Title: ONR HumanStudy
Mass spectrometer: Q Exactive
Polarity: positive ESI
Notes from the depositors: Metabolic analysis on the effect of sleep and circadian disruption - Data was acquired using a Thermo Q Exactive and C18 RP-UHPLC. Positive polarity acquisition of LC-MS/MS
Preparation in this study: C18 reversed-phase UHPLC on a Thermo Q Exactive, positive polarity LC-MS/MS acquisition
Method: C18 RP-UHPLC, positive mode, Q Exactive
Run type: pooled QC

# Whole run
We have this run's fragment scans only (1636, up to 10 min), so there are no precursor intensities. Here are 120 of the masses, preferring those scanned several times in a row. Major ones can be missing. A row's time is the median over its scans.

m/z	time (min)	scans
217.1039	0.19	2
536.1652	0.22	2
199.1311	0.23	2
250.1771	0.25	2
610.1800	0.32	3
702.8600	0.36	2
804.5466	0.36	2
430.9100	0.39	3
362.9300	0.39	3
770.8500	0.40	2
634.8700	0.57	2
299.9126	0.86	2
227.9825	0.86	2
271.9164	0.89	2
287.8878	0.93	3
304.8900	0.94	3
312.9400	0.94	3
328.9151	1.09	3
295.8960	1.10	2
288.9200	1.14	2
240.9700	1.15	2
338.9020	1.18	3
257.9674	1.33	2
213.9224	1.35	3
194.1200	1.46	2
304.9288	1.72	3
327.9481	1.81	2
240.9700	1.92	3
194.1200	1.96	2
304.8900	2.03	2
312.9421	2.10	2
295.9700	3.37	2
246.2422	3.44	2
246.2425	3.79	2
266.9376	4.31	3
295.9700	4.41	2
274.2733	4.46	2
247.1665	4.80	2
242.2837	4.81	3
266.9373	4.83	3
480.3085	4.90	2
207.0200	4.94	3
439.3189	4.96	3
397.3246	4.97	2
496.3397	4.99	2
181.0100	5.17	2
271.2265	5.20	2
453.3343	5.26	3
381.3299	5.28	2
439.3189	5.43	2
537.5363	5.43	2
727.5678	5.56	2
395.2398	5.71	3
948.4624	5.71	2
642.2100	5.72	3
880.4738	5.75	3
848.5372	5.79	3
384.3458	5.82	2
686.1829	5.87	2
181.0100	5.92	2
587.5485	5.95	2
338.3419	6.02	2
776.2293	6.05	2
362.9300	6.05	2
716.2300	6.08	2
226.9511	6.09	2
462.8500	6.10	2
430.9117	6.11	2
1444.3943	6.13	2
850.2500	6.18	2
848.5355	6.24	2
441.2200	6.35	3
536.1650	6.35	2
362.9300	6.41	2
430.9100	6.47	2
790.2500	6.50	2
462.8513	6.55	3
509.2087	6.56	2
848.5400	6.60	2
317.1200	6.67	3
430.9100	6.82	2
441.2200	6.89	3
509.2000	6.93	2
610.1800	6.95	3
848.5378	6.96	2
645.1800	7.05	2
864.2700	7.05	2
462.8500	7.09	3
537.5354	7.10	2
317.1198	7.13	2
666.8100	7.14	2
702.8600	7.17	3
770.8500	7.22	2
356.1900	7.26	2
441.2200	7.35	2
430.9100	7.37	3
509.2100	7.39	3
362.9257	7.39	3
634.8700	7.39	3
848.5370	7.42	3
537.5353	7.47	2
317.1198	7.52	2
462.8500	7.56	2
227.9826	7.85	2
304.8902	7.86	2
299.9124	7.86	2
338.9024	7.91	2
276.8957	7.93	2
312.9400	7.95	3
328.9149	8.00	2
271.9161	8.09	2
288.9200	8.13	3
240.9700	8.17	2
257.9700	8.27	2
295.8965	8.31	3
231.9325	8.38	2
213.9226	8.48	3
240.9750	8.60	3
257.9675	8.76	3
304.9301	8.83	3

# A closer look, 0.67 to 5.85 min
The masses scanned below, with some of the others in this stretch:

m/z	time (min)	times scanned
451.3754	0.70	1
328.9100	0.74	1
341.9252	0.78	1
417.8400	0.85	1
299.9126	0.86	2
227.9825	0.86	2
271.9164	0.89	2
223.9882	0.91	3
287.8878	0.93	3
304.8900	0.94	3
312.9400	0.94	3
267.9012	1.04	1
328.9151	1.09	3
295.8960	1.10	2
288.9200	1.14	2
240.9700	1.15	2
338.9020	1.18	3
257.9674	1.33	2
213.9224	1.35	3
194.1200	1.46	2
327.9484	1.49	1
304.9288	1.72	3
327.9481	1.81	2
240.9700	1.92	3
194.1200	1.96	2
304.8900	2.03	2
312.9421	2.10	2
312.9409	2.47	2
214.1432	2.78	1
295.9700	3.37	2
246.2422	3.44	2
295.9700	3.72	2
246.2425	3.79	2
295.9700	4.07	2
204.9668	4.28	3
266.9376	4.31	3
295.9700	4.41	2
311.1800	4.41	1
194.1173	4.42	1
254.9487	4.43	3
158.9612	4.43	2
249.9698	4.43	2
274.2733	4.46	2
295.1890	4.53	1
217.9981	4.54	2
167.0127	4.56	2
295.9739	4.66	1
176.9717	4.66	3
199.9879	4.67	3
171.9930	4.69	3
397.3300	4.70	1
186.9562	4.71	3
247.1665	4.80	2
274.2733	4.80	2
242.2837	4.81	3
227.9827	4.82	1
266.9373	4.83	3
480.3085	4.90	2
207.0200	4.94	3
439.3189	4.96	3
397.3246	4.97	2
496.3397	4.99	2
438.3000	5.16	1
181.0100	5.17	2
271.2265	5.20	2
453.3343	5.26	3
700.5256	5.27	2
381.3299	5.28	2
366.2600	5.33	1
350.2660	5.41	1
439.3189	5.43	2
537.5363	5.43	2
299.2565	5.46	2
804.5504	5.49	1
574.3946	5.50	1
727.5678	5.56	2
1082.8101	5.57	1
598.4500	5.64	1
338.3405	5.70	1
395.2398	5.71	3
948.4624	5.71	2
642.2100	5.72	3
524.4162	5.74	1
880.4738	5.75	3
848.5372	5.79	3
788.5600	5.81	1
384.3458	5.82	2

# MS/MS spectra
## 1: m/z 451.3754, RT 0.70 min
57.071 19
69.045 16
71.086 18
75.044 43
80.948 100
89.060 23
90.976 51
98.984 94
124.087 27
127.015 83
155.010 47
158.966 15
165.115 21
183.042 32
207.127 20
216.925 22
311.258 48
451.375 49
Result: Formula: undetermined. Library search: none.

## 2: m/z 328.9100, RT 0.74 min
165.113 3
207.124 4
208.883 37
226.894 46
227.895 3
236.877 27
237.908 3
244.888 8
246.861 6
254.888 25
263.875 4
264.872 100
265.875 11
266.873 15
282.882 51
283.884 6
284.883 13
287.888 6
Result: Reads as inorganic or metal-containing ion. (p = 0.80)

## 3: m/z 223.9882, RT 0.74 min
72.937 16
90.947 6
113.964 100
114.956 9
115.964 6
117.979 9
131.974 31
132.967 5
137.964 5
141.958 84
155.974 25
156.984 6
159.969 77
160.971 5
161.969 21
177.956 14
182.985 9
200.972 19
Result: Reads as inorganic or metal-containing ion. (p = 0.80)

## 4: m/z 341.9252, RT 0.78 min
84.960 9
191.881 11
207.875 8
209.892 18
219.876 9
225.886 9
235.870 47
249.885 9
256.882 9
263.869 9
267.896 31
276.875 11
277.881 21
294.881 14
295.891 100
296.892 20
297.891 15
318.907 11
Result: Reads as inorganic or metal-containing ion. (p = 0.80)

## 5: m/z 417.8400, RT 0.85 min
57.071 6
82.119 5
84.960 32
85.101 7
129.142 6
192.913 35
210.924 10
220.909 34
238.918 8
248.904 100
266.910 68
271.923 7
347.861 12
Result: Reads as inorganic or metal-containing ion. (p = 0.80)

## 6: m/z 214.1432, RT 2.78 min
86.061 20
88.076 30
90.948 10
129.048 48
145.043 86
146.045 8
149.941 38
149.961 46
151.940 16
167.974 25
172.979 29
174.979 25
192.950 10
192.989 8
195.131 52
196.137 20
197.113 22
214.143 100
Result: Best ion formula, uncertain: C11H20NO3+.

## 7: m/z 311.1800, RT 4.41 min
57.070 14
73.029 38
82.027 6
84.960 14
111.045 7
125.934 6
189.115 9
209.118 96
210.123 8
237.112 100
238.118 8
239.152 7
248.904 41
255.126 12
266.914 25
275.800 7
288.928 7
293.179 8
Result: Formula: undetermined. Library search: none.

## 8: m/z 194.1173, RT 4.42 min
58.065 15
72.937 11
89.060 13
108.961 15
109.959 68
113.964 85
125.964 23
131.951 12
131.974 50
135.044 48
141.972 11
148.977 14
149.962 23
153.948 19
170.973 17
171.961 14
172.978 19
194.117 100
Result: Best ion formula, uncertain: C11H16NO2+. Much of the strong signal is not assigned to this ion.

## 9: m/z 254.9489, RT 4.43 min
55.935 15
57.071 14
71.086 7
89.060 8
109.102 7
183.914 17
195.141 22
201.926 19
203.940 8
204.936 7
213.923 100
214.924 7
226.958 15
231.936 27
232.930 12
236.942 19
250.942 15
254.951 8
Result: Reads as inorganic or metal-containing ion. (p = 0.80)

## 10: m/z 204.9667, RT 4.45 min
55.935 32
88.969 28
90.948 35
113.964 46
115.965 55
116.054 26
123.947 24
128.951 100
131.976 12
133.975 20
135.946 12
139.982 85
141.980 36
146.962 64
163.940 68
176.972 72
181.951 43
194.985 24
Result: Reads as inorganic or metal-containing ion. (p = 0.80)

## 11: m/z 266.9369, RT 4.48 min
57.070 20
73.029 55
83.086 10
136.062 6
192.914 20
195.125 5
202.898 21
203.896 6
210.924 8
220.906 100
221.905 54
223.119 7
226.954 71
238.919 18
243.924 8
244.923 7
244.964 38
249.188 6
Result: Reads as inorganic or metal-containing ion. (p = 0.80)

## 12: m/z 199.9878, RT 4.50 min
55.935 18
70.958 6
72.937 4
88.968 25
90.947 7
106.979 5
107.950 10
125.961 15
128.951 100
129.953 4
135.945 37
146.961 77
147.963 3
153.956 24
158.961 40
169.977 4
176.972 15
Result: Reads as inorganic or metal-containing ion. (p = 0.80)

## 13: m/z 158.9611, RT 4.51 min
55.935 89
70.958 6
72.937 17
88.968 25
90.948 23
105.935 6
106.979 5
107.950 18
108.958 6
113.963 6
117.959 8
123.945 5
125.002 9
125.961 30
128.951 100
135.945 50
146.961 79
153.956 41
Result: Reads as inorganic or metal-containing ion. (p = 0.80)

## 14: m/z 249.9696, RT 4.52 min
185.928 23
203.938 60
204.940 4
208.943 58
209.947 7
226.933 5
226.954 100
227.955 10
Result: Reads as inorganic or metal-containing ion. (p = 0.80)

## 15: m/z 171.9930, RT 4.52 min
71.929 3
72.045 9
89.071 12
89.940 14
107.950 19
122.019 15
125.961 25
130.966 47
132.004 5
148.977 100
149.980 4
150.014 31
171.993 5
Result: Reads as inorganic or metal-containing ion. (p = 0.80)

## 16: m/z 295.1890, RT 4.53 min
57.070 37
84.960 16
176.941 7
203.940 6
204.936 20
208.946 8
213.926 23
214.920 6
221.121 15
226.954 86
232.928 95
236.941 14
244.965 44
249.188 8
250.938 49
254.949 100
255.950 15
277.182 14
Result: Best ion formula, uncertain: C17H27O4+. A better scan would help confirm this. Much of the strong signal is not assigned to this ion.

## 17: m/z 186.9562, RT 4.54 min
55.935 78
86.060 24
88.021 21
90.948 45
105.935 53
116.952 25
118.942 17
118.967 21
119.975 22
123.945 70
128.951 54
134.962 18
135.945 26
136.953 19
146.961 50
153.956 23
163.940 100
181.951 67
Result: Reads as inorganic or metal-containing ion. (p = 0.80)

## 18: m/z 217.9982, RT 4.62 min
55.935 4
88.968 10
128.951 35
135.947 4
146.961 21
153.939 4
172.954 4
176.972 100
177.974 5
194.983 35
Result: Reads as inorganic or metal-containing ion. (p = 0.80)

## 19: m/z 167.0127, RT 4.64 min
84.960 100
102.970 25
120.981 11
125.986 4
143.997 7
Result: Reads as inorganic or metal-containing ion. (p = 0.80)

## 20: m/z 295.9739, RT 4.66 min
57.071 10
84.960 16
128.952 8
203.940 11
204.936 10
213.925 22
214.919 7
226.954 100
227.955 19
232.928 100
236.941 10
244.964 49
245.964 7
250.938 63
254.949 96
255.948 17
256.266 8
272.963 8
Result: Reads as inorganic or metal-containing ion. (p = 0.80)

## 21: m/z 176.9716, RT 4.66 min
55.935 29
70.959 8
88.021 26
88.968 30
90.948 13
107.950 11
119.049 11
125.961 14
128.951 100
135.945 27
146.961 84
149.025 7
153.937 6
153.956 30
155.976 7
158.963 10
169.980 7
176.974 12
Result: Reads as inorganic or metal-containing ion. (p = 0.80)

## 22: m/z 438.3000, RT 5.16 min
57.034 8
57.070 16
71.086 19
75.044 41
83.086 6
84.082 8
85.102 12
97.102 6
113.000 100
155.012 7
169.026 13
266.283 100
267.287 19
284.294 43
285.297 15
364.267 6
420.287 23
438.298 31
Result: Composition C21H45NO6P+; not identified further. (p = 1.00).
Fragment ions:
  m/z 438.298 precursor
  m/z 420.287 C21H43NO5P+
  m/z 284.294 C18H38NO+
  m/z 266.283 C18H36N+
  m/z 169.026 C4H10O5P+
  m/z 113.000 CH6O4P+
  m/z 97.102 C7H13+
  m/z 85.102 C6H13+
  m/z 84.082 C5H10N+
  m/z 83.086 C6H11+
  m/z 75.044 C3H7O2+
  m/z 71.086 C5H11+
  m/z 57.070 C4H9+
  m/z 57.034 C3H5O+

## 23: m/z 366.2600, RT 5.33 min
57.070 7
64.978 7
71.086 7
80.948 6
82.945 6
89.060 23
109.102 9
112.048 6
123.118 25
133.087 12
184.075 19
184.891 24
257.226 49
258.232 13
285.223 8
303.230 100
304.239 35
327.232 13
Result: Likely formula C21H32O4 ([M+NH4]+, ion C21H36NO4+). (p = 0.96).
Fragment ions:
  m/z 303.230 C20H31O2+
  m/z 285.223 C20H29O+
  m/z 257.226 C19H29+
  m/z 184.075 C12H10NO+
  m/z 123.118 C9H15+
  m/z 109.102 C8H13+
  m/z 71.086 C5H11+
  m/z 57.070 C4H9+

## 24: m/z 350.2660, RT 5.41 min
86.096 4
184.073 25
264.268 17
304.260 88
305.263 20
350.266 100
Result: Composition C19H37NNaO3+; not identified further. This ion alone may not settle the call. (p = 0.98).
Fragment ions:
  m/z 350.266 precursor
  m/z 304.260 C18H35NNaO+
  m/z 86.096 C5H12N+

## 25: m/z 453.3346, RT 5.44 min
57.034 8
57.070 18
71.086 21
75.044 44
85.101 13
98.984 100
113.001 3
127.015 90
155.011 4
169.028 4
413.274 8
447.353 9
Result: Likely formula C23H49O6P ([M+H]+, ion C23H50O6P+). (p = 0.95). Likely class: Glycerophospholipids.
Fragment ions:
  m/z 127.015 C2H8O4P+
  m/z 98.984 H4O4P+
  m/z 85.101 C6H13+
  m/z 75.044 C3H7O2+
  m/z 71.086 C5H11+
  m/z 57.070 C4H9+
  m/z 57.034 C3H5O+
Possible structures for C23H49O6P [M+H]+ (probability):
  14% CCCCCCCCCCCCCCCCCCOCC(O)COP(=O)(O)OCC (in silico)
  4% 2,3-dihydroxypropyl icosyl hydrogen phosphate, CCCCCCCCCCCCCCCCCCCCOP(=O)(O)OCC(O)CO
  82% not listed

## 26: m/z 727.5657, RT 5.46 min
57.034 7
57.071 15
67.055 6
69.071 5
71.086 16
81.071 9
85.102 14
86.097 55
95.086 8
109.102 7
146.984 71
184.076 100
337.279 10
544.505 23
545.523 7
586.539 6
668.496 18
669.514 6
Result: Neutral losses: C3H9N to 668.496. Formula: undetermined. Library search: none.

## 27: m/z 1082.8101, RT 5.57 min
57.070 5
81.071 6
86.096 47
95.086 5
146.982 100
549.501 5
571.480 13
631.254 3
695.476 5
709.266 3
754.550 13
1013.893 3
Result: Formula: undetermined. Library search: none.

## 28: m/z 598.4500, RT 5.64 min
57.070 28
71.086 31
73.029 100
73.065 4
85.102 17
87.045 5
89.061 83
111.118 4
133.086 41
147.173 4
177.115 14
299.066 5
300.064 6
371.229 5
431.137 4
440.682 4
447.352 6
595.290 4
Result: Likely formula C30H60O10 ([M+NH4]+, ion C30H64NO10+). (p = 0.97). Likely class: Carboxylic acids and derivatives.
Fragment ions:
  m/z 371.229 C16H35O9+
  m/z 133.086 C6H13O3+
  m/z 89.061 C4H9O2+
  m/z 87.045 C4H7O2+
  m/z 85.102 C6H13+
  m/z 73.029 C3H5O2+
  m/z 71.086 C5H11+
  m/z 57.070 C4H9+
Possible structures for C30H60O10 [M+NH4]+ (probability):
  18% CCCCCCCCCCCCCOCCOCCOCCOCCOCCOCCOCCOCCOC=O (in silico)
  4% CCCCCCCCCCCCCOCCOCCOCCOCCOCCOCCOCCOCCC(=O)O
  78% not listed

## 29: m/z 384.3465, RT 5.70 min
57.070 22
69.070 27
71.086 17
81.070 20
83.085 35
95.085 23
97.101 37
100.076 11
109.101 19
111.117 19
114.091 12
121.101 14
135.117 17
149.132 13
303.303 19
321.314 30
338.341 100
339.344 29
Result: Likely formula C23H45NO3 ([M+H]+, ion C23H46NO3+). (p = 0.95).
Fragment ions:
  m/z 338.341 C22H44NO+
  m/z 321.314 C22H41O+
  m/z 303.303 C22H39+
  m/z 149.132 C11H17+
  m/z 135.117 C10H15+
  m/z 121.101 C9H13+
  m/z 114.091 C6H12NO+
  m/z 111.117 C8H15+
  m/z 109.101 C8H13+
  m/z 100.076 C5H10NO+
  m/z 97.101 C7H13+
  m/z 95.085 C7H11+
  m/z 83.085 C6H11+
  m/z 81.070 C6H9+
  m/z 71.086 C5H11+
  m/z 69.070 C5H9+
  m/z 57.070 C4H9+
Possible structures for C23H45NO3 [M+H]+ (probability):
  14% 23-amino-23-oxotricosanoic acid, NC(=O)CCCCCCCCCCCCCCCCCCCCCC(=O)O
  86% not listed

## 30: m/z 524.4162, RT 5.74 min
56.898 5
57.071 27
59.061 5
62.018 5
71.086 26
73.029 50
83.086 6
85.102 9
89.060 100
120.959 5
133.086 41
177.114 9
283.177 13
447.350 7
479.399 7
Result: Likely formula C27H54O8 ([M+NH4]+, ion C27H58NO8+). (p = 0.95). Likely class: Carboxylic acids and derivatives.
Fragment ions:
  m/z 479.399 C26H55O7+
  m/z 283.177 C12H27O7+
  m/z 85.102 C6H13+
  m/z 83.086 C6H11+
  m/z 73.029 C3H5O2+
  m/z 71.086 C5H11+
  m/z 57.071 C4H9+
Possible structures for C27H54O8 [M+NH4]+ (probability):
  14% CCCCCCCCCCCCCCOCCOCCOCCOCCOCCOCCOC=O (in silico)
  86% not listed

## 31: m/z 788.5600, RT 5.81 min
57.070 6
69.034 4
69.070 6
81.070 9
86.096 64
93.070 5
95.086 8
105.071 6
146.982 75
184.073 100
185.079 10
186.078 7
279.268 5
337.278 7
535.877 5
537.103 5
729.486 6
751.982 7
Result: Composition C44H80NNaO7P+; not identified further. (p = 0.93). Likely class: Glycerophospholipids.
Fragment ions:
  m/z 729.486 C41H71NaO7P+
  m/z 146.982 C2H5NaO4P+
  m/z 105.071 C8H9+
  m/z 95.086 C7H11+
  m/z 93.070 C7H9+
  m/z 86.096 C5H12N+
  m/z 81.070 C6H9+
  m/z 69.070 C5H9+
  m/z 69.034 C4H5O+
  m/z 57.070 C4H9+

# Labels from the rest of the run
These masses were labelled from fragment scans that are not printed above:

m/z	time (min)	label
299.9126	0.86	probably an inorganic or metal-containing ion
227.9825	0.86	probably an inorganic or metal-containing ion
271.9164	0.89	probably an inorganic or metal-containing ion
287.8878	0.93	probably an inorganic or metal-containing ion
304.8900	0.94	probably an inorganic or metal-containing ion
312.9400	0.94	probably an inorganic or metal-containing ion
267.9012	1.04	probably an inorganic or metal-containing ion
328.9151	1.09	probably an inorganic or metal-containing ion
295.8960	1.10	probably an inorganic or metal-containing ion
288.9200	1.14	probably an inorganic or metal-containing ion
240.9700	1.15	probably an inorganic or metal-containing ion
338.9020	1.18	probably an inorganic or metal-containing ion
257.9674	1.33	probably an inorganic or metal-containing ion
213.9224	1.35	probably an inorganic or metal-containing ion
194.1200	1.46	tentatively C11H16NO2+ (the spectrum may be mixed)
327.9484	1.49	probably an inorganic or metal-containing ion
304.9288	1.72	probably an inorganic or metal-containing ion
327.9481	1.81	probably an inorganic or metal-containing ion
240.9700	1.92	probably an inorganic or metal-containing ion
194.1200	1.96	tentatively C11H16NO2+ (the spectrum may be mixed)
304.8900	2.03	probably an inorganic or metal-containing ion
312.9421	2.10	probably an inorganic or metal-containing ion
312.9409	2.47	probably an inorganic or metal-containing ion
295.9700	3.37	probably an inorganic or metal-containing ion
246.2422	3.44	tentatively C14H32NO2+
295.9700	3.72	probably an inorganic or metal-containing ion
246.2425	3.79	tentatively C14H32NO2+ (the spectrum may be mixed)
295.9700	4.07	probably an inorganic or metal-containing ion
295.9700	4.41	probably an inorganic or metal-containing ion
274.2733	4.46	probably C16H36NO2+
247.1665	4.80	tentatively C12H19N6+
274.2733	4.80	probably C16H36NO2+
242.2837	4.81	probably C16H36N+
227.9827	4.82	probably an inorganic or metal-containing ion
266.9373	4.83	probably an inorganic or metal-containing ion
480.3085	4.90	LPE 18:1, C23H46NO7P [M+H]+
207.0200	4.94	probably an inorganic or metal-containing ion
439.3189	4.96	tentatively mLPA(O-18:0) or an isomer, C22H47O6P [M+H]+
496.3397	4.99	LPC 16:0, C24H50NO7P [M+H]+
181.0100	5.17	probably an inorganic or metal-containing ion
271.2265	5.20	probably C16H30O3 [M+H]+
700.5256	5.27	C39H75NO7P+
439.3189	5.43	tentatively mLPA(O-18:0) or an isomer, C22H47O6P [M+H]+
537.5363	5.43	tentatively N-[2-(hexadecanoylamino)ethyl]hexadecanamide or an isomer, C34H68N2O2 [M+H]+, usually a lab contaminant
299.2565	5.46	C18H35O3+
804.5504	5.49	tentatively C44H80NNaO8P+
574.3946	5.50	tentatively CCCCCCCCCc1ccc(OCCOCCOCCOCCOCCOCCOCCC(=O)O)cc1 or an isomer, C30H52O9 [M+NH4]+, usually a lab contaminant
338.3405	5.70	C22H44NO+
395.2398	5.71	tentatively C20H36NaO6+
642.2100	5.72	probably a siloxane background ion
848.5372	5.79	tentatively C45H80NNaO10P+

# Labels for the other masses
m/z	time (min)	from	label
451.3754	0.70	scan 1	unassigned
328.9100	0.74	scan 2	probably an inorganic or metal-containing ion
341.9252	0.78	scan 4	probably an inorganic or metal-containing ion
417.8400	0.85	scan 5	probably an inorganic or metal-containing ion
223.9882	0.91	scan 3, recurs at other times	probably an inorganic or metal-containing ion (perhaps background, or a peak's tail)
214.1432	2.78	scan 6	tentatively C11H20NO3+
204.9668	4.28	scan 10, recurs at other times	probably an inorganic or metal-containing ion (perhaps background, or a peak's tail)
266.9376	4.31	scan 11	probably an inorganic or metal-containing ion
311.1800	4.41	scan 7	unassigned
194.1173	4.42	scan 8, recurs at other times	tentatively C11H16NO2+ (the spectrum may be mixed) (perhaps background, or a peak's tail)
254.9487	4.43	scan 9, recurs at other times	probably an inorganic or metal-containing ion (perhaps background, or a peak's tail)
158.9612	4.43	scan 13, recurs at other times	probably an inorganic or metal-containing ion (perhaps background, or a peak's tail)
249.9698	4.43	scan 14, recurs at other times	probably an inorganic or metal-containing ion (perhaps background, or a peak's tail)
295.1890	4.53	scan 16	tentatively C17H27O4+ (the spectrum may be mixed)
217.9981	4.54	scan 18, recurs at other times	probably an inorganic or metal-containing ion (perhaps background, or a peak's tail)
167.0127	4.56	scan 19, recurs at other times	probably an inorganic or metal-containing ion (perhaps background, or a peak's tail)
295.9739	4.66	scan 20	probably an inorganic or metal-containing ion
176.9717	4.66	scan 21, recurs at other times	probably an inorganic or metal-containing ion (perhaps background, or a peak's tail)
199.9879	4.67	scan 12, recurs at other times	probably an inorganic or metal-containing ion (perhaps background, or a peak's tail)
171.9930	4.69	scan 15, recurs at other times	probably an inorganic or metal-containing ion (perhaps background, or a peak's tail)
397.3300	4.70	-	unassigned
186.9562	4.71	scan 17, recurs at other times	probably an inorganic or metal-containing ion (perhaps background, or a peak's tail)
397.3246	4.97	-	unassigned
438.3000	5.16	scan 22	C21H45NO6P+
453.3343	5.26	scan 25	probably C23H49O6P [M+H]+
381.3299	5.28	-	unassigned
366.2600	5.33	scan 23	probably C21H32O4 [M+NH4]+
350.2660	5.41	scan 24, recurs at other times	probably C19H37NNaO3+ (perhaps background, or a peak's tail)
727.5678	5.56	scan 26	unassigned
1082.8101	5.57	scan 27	unassigned
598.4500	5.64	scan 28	probably C30H60O10 [M+NH4]+
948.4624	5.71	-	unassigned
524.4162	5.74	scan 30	probably C27H54O8 [M+NH4]+
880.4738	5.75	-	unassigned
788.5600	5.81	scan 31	C44H80NNaO7P+
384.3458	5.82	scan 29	probably C23H45NO3 [M+H]+